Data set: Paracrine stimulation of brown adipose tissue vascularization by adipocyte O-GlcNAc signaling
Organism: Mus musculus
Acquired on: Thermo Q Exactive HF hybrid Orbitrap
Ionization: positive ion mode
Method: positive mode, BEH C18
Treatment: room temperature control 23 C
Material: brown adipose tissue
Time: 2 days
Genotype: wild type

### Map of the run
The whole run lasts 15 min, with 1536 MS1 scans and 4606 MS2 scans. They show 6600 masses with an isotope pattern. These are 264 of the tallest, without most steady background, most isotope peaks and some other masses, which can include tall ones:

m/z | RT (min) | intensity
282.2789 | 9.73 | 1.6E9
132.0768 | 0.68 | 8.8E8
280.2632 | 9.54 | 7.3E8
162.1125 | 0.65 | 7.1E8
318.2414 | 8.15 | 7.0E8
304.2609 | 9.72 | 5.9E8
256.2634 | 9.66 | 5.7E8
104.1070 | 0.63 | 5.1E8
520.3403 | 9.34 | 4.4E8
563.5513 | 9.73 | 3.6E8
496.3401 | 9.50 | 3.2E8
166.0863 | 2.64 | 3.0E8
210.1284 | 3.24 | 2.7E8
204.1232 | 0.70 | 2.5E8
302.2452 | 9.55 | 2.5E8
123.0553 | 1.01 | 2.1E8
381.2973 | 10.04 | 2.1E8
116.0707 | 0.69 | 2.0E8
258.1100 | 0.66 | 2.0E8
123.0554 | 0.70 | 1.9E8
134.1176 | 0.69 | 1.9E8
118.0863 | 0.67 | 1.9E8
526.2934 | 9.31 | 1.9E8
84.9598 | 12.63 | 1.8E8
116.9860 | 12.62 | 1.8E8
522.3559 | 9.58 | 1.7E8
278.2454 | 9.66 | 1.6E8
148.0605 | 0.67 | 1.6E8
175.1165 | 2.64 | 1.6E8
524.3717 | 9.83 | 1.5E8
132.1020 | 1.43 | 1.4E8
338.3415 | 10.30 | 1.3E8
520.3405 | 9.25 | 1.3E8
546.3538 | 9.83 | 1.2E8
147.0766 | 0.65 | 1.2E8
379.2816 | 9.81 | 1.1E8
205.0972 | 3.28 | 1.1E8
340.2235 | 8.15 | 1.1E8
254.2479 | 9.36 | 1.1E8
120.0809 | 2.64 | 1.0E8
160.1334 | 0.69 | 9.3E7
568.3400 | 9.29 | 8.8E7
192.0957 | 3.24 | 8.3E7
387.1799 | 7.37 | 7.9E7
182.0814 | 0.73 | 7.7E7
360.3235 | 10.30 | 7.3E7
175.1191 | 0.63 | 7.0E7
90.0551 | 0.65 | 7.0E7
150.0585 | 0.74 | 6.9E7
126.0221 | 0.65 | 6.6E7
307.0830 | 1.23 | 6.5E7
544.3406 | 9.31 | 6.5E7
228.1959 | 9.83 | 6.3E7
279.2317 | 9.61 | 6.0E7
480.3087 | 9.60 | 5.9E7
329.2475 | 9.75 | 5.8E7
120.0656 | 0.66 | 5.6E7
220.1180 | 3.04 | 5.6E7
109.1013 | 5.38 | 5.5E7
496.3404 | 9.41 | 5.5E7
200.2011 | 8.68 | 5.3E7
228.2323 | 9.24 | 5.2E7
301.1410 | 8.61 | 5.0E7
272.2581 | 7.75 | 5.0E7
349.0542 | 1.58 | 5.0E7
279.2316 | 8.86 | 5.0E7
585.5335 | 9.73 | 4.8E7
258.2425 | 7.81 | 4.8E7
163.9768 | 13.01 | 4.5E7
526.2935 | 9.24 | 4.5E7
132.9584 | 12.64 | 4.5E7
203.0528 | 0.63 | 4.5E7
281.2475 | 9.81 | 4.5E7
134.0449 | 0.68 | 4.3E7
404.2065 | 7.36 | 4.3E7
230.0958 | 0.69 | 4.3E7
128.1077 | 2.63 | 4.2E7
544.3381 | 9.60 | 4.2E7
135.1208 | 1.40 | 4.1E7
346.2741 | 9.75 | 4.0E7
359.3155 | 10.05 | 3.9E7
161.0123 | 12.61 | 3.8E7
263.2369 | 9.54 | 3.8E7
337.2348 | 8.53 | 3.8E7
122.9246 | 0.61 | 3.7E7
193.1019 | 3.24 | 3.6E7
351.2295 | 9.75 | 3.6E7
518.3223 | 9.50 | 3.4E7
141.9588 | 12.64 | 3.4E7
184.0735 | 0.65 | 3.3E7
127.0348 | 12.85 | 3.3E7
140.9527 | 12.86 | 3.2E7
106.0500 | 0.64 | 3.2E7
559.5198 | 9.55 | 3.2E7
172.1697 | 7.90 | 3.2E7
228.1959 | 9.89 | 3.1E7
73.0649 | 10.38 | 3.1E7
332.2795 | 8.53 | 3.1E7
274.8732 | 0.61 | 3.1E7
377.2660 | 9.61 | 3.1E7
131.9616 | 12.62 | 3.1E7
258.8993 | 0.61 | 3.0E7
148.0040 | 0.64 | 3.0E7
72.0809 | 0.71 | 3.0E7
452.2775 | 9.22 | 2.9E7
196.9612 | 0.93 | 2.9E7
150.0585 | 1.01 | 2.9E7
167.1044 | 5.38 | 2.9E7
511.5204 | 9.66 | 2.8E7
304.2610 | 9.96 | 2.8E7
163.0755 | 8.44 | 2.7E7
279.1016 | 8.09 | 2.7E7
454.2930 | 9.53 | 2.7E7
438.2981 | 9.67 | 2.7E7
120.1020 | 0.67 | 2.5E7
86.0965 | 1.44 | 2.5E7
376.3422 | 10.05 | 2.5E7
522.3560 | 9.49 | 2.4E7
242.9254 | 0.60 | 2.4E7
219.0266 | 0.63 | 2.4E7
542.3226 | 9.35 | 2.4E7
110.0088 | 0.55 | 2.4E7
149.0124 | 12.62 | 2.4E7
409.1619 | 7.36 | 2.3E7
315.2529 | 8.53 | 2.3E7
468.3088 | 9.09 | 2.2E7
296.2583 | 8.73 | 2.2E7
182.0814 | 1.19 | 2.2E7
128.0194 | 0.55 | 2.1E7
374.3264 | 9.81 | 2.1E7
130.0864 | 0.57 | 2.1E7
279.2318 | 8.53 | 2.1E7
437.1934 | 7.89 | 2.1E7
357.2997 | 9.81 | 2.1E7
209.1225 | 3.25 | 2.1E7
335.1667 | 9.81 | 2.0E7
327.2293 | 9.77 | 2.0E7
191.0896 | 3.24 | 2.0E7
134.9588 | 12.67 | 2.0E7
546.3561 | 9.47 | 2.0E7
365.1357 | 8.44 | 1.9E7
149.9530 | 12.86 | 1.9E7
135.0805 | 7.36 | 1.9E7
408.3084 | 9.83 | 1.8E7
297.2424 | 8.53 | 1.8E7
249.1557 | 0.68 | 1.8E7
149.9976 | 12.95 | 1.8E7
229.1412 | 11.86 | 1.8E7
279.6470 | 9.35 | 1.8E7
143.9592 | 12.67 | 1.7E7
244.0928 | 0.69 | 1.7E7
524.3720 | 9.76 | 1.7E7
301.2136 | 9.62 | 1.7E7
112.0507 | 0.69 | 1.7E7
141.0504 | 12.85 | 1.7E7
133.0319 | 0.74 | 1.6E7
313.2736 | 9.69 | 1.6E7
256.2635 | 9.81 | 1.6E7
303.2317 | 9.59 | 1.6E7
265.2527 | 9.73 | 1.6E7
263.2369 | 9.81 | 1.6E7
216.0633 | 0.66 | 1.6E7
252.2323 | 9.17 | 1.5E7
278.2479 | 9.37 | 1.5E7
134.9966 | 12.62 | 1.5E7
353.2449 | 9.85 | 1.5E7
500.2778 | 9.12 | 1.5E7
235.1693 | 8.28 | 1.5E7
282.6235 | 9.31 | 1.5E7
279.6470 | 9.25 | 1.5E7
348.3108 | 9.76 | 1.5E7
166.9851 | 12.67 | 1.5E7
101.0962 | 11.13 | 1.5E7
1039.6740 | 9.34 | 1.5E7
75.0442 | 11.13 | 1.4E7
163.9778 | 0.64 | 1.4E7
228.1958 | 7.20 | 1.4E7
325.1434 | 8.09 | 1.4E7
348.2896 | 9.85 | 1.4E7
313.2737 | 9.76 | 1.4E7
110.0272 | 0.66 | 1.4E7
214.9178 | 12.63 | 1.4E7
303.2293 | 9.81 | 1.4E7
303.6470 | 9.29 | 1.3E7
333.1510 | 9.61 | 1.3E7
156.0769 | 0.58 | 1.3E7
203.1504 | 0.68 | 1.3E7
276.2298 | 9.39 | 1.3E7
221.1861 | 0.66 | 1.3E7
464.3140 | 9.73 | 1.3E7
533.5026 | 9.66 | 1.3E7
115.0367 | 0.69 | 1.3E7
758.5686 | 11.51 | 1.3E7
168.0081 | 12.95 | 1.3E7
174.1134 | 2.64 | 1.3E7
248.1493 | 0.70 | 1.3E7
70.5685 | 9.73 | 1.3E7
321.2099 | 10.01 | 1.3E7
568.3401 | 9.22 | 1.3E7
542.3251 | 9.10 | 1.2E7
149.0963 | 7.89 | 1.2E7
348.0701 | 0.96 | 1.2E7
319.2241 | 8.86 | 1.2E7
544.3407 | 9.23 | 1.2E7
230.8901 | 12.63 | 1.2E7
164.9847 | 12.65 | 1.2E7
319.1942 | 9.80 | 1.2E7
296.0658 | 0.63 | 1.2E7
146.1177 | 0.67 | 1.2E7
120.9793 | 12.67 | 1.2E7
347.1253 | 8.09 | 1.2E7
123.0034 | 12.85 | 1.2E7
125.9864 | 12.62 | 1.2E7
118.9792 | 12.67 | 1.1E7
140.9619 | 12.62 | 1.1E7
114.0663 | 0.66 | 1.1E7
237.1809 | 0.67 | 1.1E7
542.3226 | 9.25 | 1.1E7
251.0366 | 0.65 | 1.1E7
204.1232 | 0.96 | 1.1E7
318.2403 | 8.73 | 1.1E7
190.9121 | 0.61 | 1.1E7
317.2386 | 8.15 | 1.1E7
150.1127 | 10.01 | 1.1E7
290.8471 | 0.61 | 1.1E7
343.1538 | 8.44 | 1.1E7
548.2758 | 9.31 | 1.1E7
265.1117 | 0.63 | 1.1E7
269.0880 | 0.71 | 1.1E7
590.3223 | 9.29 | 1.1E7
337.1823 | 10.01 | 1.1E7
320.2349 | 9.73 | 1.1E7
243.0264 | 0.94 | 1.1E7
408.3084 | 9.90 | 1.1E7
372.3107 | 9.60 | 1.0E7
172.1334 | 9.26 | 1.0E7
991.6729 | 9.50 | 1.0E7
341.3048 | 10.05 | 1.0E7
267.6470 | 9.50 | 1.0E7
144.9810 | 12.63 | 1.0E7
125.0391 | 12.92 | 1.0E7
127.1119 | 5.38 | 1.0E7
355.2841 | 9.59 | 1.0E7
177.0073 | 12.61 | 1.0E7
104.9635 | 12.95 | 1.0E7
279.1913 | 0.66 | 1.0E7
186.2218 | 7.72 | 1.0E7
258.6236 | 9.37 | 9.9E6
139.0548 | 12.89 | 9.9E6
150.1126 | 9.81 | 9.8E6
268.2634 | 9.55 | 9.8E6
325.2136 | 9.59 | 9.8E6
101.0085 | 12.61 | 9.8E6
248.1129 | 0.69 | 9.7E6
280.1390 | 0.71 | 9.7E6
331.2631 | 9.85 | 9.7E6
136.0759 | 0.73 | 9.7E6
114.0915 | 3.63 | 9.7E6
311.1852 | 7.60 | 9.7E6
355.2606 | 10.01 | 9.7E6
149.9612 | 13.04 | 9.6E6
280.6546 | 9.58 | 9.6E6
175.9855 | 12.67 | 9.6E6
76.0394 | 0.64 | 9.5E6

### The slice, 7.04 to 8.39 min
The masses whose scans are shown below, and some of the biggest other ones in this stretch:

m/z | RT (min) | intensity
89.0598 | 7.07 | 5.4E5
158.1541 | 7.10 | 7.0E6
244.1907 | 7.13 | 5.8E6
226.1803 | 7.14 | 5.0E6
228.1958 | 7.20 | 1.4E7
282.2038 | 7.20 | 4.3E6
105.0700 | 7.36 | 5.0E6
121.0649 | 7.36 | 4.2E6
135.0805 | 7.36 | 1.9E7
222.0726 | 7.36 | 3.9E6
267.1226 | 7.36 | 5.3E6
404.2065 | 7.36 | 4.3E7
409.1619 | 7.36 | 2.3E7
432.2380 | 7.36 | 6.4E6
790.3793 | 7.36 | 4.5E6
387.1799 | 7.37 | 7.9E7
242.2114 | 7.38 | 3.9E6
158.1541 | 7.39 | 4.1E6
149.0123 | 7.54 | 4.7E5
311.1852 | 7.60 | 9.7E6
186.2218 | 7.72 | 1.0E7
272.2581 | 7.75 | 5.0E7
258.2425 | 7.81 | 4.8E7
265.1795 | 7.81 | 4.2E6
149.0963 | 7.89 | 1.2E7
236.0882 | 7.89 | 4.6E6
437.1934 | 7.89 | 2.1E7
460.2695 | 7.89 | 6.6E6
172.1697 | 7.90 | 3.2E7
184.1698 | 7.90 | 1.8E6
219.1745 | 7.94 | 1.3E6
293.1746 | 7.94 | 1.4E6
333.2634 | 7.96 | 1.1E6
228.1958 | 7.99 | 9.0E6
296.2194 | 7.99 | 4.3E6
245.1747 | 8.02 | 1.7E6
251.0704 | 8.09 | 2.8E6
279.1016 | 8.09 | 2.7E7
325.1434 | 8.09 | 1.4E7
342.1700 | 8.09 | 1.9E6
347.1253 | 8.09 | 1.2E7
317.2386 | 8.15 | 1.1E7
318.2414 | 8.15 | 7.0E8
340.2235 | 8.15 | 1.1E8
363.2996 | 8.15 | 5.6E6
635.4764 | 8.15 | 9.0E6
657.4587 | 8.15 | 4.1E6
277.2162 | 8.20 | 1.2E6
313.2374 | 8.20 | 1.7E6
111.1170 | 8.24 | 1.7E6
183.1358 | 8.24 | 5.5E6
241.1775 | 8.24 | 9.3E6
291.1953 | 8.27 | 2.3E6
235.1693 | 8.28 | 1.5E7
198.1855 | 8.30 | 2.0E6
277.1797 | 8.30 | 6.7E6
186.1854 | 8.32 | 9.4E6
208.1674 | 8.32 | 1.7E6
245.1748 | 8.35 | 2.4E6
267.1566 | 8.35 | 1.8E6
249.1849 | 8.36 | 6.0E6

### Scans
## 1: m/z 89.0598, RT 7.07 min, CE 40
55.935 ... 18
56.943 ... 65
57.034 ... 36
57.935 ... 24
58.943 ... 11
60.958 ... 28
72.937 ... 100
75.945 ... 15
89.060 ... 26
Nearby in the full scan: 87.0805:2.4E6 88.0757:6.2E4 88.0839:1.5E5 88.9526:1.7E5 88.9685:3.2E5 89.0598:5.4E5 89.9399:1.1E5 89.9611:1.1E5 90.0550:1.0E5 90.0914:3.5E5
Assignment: Reads as inorganic or metal-containing ion. The spectrum may be mixed.

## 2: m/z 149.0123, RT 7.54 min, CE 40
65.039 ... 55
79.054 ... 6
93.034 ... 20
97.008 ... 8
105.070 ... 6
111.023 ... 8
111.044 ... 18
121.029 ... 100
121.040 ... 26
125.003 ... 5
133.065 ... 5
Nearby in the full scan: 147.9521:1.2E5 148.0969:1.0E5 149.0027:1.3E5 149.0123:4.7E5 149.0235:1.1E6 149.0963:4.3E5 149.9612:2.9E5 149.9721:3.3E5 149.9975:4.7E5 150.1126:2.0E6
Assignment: Unknown. The spectrum may be mixed.

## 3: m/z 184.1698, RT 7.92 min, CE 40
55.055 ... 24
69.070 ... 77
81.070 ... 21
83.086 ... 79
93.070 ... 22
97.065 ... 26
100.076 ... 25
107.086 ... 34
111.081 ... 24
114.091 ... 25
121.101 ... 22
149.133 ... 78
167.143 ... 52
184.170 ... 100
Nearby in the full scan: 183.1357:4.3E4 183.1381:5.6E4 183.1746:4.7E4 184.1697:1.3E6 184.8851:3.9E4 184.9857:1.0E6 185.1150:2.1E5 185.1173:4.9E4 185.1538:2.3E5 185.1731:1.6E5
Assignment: Peaks explained: 149.133 C11H17+, 83.086 C6H11+, 69.070 C5H9+. The ion is C11H22NO+.
Structure candidates for C11H23NO2 [M+H-H2O]+, most likely first: 0.23 3-hydroxyundecanamide, CCCCCCCCC(O)CC(N)=O | 0.77 not listed

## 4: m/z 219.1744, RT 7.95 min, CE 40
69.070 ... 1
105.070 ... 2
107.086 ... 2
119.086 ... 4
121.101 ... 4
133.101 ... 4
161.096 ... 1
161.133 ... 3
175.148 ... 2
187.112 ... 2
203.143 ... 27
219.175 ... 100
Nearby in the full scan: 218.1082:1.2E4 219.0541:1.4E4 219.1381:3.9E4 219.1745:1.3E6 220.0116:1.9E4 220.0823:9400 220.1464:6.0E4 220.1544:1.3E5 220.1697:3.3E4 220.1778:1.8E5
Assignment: Assigned product ions: 203.143 C14H19O+, 121.101 C9H13+. The ion is C15H23O+. Likely class: Benzene and substituted derivatives.

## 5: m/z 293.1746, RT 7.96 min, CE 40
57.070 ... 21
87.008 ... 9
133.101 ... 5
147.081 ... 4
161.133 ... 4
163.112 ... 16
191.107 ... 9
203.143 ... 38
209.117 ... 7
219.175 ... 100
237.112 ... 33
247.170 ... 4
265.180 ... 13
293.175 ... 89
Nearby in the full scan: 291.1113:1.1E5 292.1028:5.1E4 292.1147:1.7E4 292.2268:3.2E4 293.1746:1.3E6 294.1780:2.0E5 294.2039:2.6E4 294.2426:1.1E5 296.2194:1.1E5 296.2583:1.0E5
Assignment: Peaks explained: 237.112 C13H17O4+, 219.175 C15H23O+, 203.143 C14H19O+. C17H25O4+; most likely C17H24O4 as [M+H]+. No structure assigned.
Structure candidates for C17H24O4 [M+H]+, most likely first: 0.48 3-(3,5-ditert-butyl-4-hydroxyphenyl)-2-oxopropanoic acid, CC(C)(C)c1cc(CC(=O)C(=O)O)cc(C(C)(C)C)c1O | 0.52 not listed

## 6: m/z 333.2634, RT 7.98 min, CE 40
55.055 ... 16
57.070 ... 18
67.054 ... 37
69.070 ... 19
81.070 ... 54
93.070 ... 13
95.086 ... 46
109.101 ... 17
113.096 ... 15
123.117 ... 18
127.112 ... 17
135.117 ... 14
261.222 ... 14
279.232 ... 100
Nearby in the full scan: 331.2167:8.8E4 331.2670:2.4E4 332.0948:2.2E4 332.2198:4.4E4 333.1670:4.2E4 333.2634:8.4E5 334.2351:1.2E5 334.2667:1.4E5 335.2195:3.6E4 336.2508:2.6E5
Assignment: Assigned ions: 279.232 C18H31O2+, 95.086 C7H11+, 81.070 C6H9+, 67.054 C5H7+. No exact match. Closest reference: FA 18:1;O2 ([M+H]+ 315.2530), shifted by +18.0106 (+H2O). That gives C18H37O5+. The scaffold is a hypothesis.

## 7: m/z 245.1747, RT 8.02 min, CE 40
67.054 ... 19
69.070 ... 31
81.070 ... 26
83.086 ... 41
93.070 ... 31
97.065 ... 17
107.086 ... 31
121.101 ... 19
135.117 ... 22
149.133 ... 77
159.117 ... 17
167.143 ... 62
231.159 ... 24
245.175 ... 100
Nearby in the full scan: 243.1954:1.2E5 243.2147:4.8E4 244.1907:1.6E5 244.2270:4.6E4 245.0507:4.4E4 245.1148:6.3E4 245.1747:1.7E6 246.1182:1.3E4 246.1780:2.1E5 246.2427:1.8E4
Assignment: C13H25O4+; most likely C13H24O4 as [M+H]+. No structure assigned.
Structure candidates for C13H24O4 [M+H]+, most likely first: 0.16 12-methoxy-12-oxododecanoic acid, COC(=O)CCCCCCCCCCC(=O)O | 0.03 Brassylic acid, O=C(O)CCCCCCCCCCCC(=O)O | 0.81 not listed

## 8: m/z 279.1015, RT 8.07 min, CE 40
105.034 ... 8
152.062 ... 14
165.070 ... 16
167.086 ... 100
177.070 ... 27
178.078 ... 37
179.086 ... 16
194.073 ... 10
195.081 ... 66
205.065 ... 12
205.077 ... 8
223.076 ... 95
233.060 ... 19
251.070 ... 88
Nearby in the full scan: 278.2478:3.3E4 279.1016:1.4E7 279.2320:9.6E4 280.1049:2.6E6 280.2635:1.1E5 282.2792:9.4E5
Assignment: Peaks explained: 251.070 C16H11O3+, 223.076 C15H11O2+, 195.081 C14H11O+, 167.086 C13H11+. The ion is C18H15O3+.

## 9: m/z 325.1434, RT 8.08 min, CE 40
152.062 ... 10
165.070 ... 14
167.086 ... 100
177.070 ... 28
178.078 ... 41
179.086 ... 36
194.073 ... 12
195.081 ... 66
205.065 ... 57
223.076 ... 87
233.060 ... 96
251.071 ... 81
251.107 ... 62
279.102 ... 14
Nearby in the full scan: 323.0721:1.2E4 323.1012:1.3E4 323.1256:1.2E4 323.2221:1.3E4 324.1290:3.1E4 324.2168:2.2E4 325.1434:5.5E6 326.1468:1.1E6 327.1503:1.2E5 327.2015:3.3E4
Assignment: Assigned ions: 251.071 C16H11O3+, 223.076 C15H11O2+, 195.081 C14H11O+, 167.086 C13H11+. The ion is C20H21O4+.

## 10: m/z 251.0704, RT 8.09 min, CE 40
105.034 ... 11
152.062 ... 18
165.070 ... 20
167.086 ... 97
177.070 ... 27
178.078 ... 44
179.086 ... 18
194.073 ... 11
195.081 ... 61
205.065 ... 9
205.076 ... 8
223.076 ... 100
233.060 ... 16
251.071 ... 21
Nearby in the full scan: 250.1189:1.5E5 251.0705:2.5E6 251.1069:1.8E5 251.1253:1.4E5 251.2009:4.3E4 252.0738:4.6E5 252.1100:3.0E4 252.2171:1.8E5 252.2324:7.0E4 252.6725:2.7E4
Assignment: Elutes with scan 8, whose fragments include this mass, so it may be a piece formed before the scan. Without that clue: Assigned product ions: 223.076 C15H11O2+, 167.086 C13H11+. The ion is C16H11O3+.

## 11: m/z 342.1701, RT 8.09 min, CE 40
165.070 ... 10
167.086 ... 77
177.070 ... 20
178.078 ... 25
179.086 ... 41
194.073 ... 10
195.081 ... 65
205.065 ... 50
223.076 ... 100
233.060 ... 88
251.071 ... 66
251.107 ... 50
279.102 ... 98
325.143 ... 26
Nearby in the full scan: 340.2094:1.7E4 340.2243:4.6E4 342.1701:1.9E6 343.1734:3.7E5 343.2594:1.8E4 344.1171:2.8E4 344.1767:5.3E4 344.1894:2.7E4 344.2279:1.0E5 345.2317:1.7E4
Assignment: Elutes with scan 9, and the two masses fit one molecule, C20H20O4, as [M+H]+ there and [M+NH4]+ here. So this ion is probably C20H24NO4+.
Structure candidates for C20H20O4 [M+NH4]+, most likely first: 0.50 diethyl (E)-2,3-diphenylbut-2-enedioate, CCOC(=O)C(=C(C(=O)OCC)c1ccccc1)c1ccccc1 | 0.03 diethyl 9,10-dihydrophenanthrene-4,5-dicarboxylate, CCOC(=O)c1cccc2c1-c1c(cccc1C(=O)OCC)CC2 | 0.47 not listed

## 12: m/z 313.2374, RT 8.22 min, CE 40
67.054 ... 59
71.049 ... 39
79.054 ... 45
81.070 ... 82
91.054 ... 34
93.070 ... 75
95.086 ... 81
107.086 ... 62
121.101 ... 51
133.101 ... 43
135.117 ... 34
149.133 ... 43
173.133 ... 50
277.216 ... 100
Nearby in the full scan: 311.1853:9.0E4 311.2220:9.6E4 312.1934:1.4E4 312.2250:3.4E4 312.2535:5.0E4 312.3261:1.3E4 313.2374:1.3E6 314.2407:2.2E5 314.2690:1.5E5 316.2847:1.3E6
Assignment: Peaks explained: 277.216 C18H29O2+, 81.070 C6H9+. The ion is C18H33O4+.

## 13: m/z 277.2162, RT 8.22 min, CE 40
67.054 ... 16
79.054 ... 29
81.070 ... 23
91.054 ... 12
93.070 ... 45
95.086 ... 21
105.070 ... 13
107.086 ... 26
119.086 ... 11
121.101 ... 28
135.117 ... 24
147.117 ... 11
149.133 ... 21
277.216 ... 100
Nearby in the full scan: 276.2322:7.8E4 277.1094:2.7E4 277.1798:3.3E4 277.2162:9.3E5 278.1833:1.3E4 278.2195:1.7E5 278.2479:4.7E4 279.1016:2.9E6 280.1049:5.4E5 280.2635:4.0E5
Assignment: Appears at about the same time as scan 12, which has this ion among its fragments, so it may be a piece broken off in the ion source. Without that clue: Fragments: 93.070 C7H9+, 79.054 C6H7+. The ion is C18H29O2+.

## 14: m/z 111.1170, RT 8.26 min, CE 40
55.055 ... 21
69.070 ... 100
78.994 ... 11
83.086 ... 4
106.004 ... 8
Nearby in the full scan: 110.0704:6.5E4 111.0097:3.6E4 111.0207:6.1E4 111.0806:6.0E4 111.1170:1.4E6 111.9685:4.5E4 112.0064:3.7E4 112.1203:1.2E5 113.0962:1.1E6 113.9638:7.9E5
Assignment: The ion is C8H15+.

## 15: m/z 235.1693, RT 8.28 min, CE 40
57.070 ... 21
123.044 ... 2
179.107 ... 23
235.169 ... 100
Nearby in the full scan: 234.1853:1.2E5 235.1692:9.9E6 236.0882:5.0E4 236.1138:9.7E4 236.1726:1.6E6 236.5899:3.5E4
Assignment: Peaks explained: 179.107 C11H15O2+, 123.044 C7H7O2+, 57.070 C4H9+. The ion is C15H23O2+.

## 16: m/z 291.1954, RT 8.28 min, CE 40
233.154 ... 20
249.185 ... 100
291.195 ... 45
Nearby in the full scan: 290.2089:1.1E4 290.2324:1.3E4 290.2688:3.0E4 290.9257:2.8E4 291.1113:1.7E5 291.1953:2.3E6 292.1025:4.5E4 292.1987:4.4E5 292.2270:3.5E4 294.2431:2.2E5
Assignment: Fragment formulas: 249.185 C16H25O2+, 233.154 C15H21O2+. The ion is C18H27O3+.

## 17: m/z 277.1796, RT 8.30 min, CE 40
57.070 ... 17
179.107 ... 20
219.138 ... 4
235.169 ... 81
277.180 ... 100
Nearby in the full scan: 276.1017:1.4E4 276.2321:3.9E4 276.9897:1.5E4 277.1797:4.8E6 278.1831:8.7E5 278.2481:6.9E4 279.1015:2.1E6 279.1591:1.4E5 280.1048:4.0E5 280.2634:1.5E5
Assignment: Fragment formulas: 235.169 C15H23O2+, 179.107 C11H15O2+. The ion is C17H25O3+.

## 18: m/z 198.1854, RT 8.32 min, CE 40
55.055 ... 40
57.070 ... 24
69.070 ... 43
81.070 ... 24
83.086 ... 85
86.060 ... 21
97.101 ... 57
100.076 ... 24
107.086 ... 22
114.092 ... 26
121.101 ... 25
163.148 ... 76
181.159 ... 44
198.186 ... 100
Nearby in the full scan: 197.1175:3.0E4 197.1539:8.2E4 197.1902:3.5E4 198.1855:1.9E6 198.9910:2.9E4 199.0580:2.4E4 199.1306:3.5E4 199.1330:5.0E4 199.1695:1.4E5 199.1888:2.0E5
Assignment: Assigned ions: 163.148 C12H19+, 83.086 C6H11+. The ion is C12H24NO+. Likely class: Fatty Acyls.
Structure candidates for C12H25NO2 [M+H-H2O]+, most likely first: 0.07 3-hydroxydodecanamide, CCCCCCCCCC(O)CC(N)=O | 0.03 CCCCCCC(O)CCCCC(N)=O (in silico) | 0.90 not listed

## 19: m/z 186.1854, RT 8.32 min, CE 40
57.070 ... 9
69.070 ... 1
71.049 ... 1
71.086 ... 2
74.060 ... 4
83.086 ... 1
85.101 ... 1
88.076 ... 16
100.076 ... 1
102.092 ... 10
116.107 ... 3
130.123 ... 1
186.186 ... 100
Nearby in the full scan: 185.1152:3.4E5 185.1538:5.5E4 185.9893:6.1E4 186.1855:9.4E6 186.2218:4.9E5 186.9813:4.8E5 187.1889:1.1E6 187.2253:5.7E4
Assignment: Assigned product ions: 102.092 C5H12NO+, 88.076 C4H10NO+. Likely undecanamide, CCCCCCCCCCC(N)=O or a close isomer (C11H23NO, [M+H]+). Likely class: Fatty Acyls.

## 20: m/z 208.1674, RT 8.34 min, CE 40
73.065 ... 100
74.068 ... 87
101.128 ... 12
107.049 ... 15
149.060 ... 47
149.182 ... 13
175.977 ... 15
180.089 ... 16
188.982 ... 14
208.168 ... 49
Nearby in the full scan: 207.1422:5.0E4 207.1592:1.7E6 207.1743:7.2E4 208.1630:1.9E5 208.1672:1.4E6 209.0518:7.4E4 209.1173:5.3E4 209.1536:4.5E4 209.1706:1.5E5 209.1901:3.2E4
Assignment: Elutes with scan 19, and the two masses fit one molecule, C11H23NO, as [M+H]+ there and [M+Na]+ here. The ion is then C11H23NNaO+.

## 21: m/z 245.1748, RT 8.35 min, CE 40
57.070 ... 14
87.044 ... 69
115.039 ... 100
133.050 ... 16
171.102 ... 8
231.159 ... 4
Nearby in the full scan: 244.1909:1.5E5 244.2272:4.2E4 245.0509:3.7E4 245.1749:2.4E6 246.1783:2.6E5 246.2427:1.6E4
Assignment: Fragments: 133.050 C5H9O4+, 115.039 C5H7O3+, 87.044 C4H7O2+, 57.070 C4H9+. C13H25O4+; most likely C13H24O4 as [M+H]+. No structure assigned.

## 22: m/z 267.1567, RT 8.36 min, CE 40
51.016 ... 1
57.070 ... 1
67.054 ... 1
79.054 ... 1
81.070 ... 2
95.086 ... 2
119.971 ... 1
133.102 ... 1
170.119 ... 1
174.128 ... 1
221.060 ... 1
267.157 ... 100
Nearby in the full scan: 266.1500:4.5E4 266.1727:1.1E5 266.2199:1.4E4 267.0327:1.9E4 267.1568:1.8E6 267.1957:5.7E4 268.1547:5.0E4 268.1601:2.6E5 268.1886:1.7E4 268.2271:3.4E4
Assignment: Elutes with scan 21, and together they fit one molecule, C13H24O4, as [M+H]+ there and [M+Na]+ here. That would make the ion C13H24NaO4+.

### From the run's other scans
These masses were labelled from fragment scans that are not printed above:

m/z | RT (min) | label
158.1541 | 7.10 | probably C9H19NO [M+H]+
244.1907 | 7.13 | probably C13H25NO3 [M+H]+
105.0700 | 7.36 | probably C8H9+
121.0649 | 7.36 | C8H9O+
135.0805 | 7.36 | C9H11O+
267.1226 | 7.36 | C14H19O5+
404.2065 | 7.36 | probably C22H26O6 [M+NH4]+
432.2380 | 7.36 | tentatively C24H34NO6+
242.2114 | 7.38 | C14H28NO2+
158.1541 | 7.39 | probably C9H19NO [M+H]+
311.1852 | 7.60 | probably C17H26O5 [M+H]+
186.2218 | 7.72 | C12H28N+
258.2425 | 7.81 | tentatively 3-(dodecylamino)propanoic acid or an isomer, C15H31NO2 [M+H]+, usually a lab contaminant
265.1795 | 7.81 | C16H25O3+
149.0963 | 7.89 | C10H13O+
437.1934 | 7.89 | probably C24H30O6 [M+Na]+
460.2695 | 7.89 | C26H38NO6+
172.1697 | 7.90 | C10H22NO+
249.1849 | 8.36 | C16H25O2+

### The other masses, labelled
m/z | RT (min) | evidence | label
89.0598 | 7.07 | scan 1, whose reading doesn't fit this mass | no label
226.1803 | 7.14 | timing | probably [M+H-H2O]+ of the molecule that gives 244.1907 (C13H25NO3)
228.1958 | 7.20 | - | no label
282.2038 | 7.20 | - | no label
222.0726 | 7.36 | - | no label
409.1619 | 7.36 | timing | probably [M+Na]+ of the molecule that gives 404.2065 (C22H26O6)
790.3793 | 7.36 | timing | probably [2M+NH4]+ of the molecule that gives 404.2065 (C22H26O6)
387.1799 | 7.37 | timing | probably [M+H]+ of the molecule that gives 404.2065 (C22H26O6)
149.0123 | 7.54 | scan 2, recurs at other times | no label (perhaps background, or a peak's tail)
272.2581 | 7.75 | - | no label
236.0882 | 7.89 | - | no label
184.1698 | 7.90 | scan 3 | C11H22NO+
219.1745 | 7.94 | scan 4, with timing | C15H23O+, probably an in-source fragment of the molecule that gives 293.1746 (C17H24O4)
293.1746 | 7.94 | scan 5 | probably C17H24O4 [M+H]+
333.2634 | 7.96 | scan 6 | C18H37O5+
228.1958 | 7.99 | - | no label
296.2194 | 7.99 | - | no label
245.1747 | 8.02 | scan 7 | probably C13H24O4 [M+H]+
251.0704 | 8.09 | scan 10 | C16H11O3+
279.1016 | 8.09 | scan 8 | C18H15O3+
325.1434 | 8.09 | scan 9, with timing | probably [M+H]+ of the molecule that gives 342.1700 (C20H20O4)
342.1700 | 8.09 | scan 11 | probably C20H20O4 [M+NH4]+
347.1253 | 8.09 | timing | probably [M+Na]+ of the molecule that gives 342.1700 (C20H20O4)
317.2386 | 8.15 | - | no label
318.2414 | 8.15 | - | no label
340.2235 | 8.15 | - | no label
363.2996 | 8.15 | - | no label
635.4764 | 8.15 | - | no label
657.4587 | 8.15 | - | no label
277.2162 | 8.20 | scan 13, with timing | C18H29O2+, probably an in-source fragment of the molecule that gives 313.2374 (C18H33O4+)
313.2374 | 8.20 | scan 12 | C18H33O4+
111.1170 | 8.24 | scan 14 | C8H15+
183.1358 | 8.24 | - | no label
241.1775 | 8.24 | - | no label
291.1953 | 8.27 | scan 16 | C18H27O3+
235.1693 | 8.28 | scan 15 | C15H23O2+
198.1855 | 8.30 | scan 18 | C12H24NO+
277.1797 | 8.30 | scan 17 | C17H25O3+
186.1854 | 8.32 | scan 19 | likely undecanamide or an isomer, C11H23NO [M+H]+
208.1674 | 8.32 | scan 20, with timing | probably [M+Na]+ of the molecule that gives 186.1854 (likely undecanamide or an isomer)
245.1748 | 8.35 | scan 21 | probably C13H24O4 [M+H]+
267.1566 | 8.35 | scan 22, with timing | probably [M+Na]+ of the molecule that gives 245.1748 (C13H24O4)

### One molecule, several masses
- At 7.13 min, 2 masses probably come from one molecule, C13H25NO3: 244.1907 [M+H]+ and 226.1803 [M+H-H2O]+.
- At 7.36 min, 4 masses probably come from one molecule, C22H26O6: 404.2065 [M+NH4]+, 387.1799 [M+H]+, 409.1619 [M+Na]+ and 790.3793 [2M+NH4]+.
- At 7.94 min, 2 masses probably come from one molecule, C17H24O4: 293.1746 [M+H]+ and 219.1745 fragment.
- At 8.09 min, 3 masses probably come from one molecule, C20H20O4: 342.1700 [M+NH4]+, 325.1434 [M+H]+ and 347.1253 [M+Na]+.
- At 8.32 min, 2 masses probably come from one molecule, likely undecanamide or an isomer (C11H23NO): 186.1854 [M+H]+ and 208.1674 [M+Na]+.
- At 8.35 min, 2 masses probably come from one molecule, C13H24O4: 245.1748 [M+H]+ and 267.1566 [M+Na]+.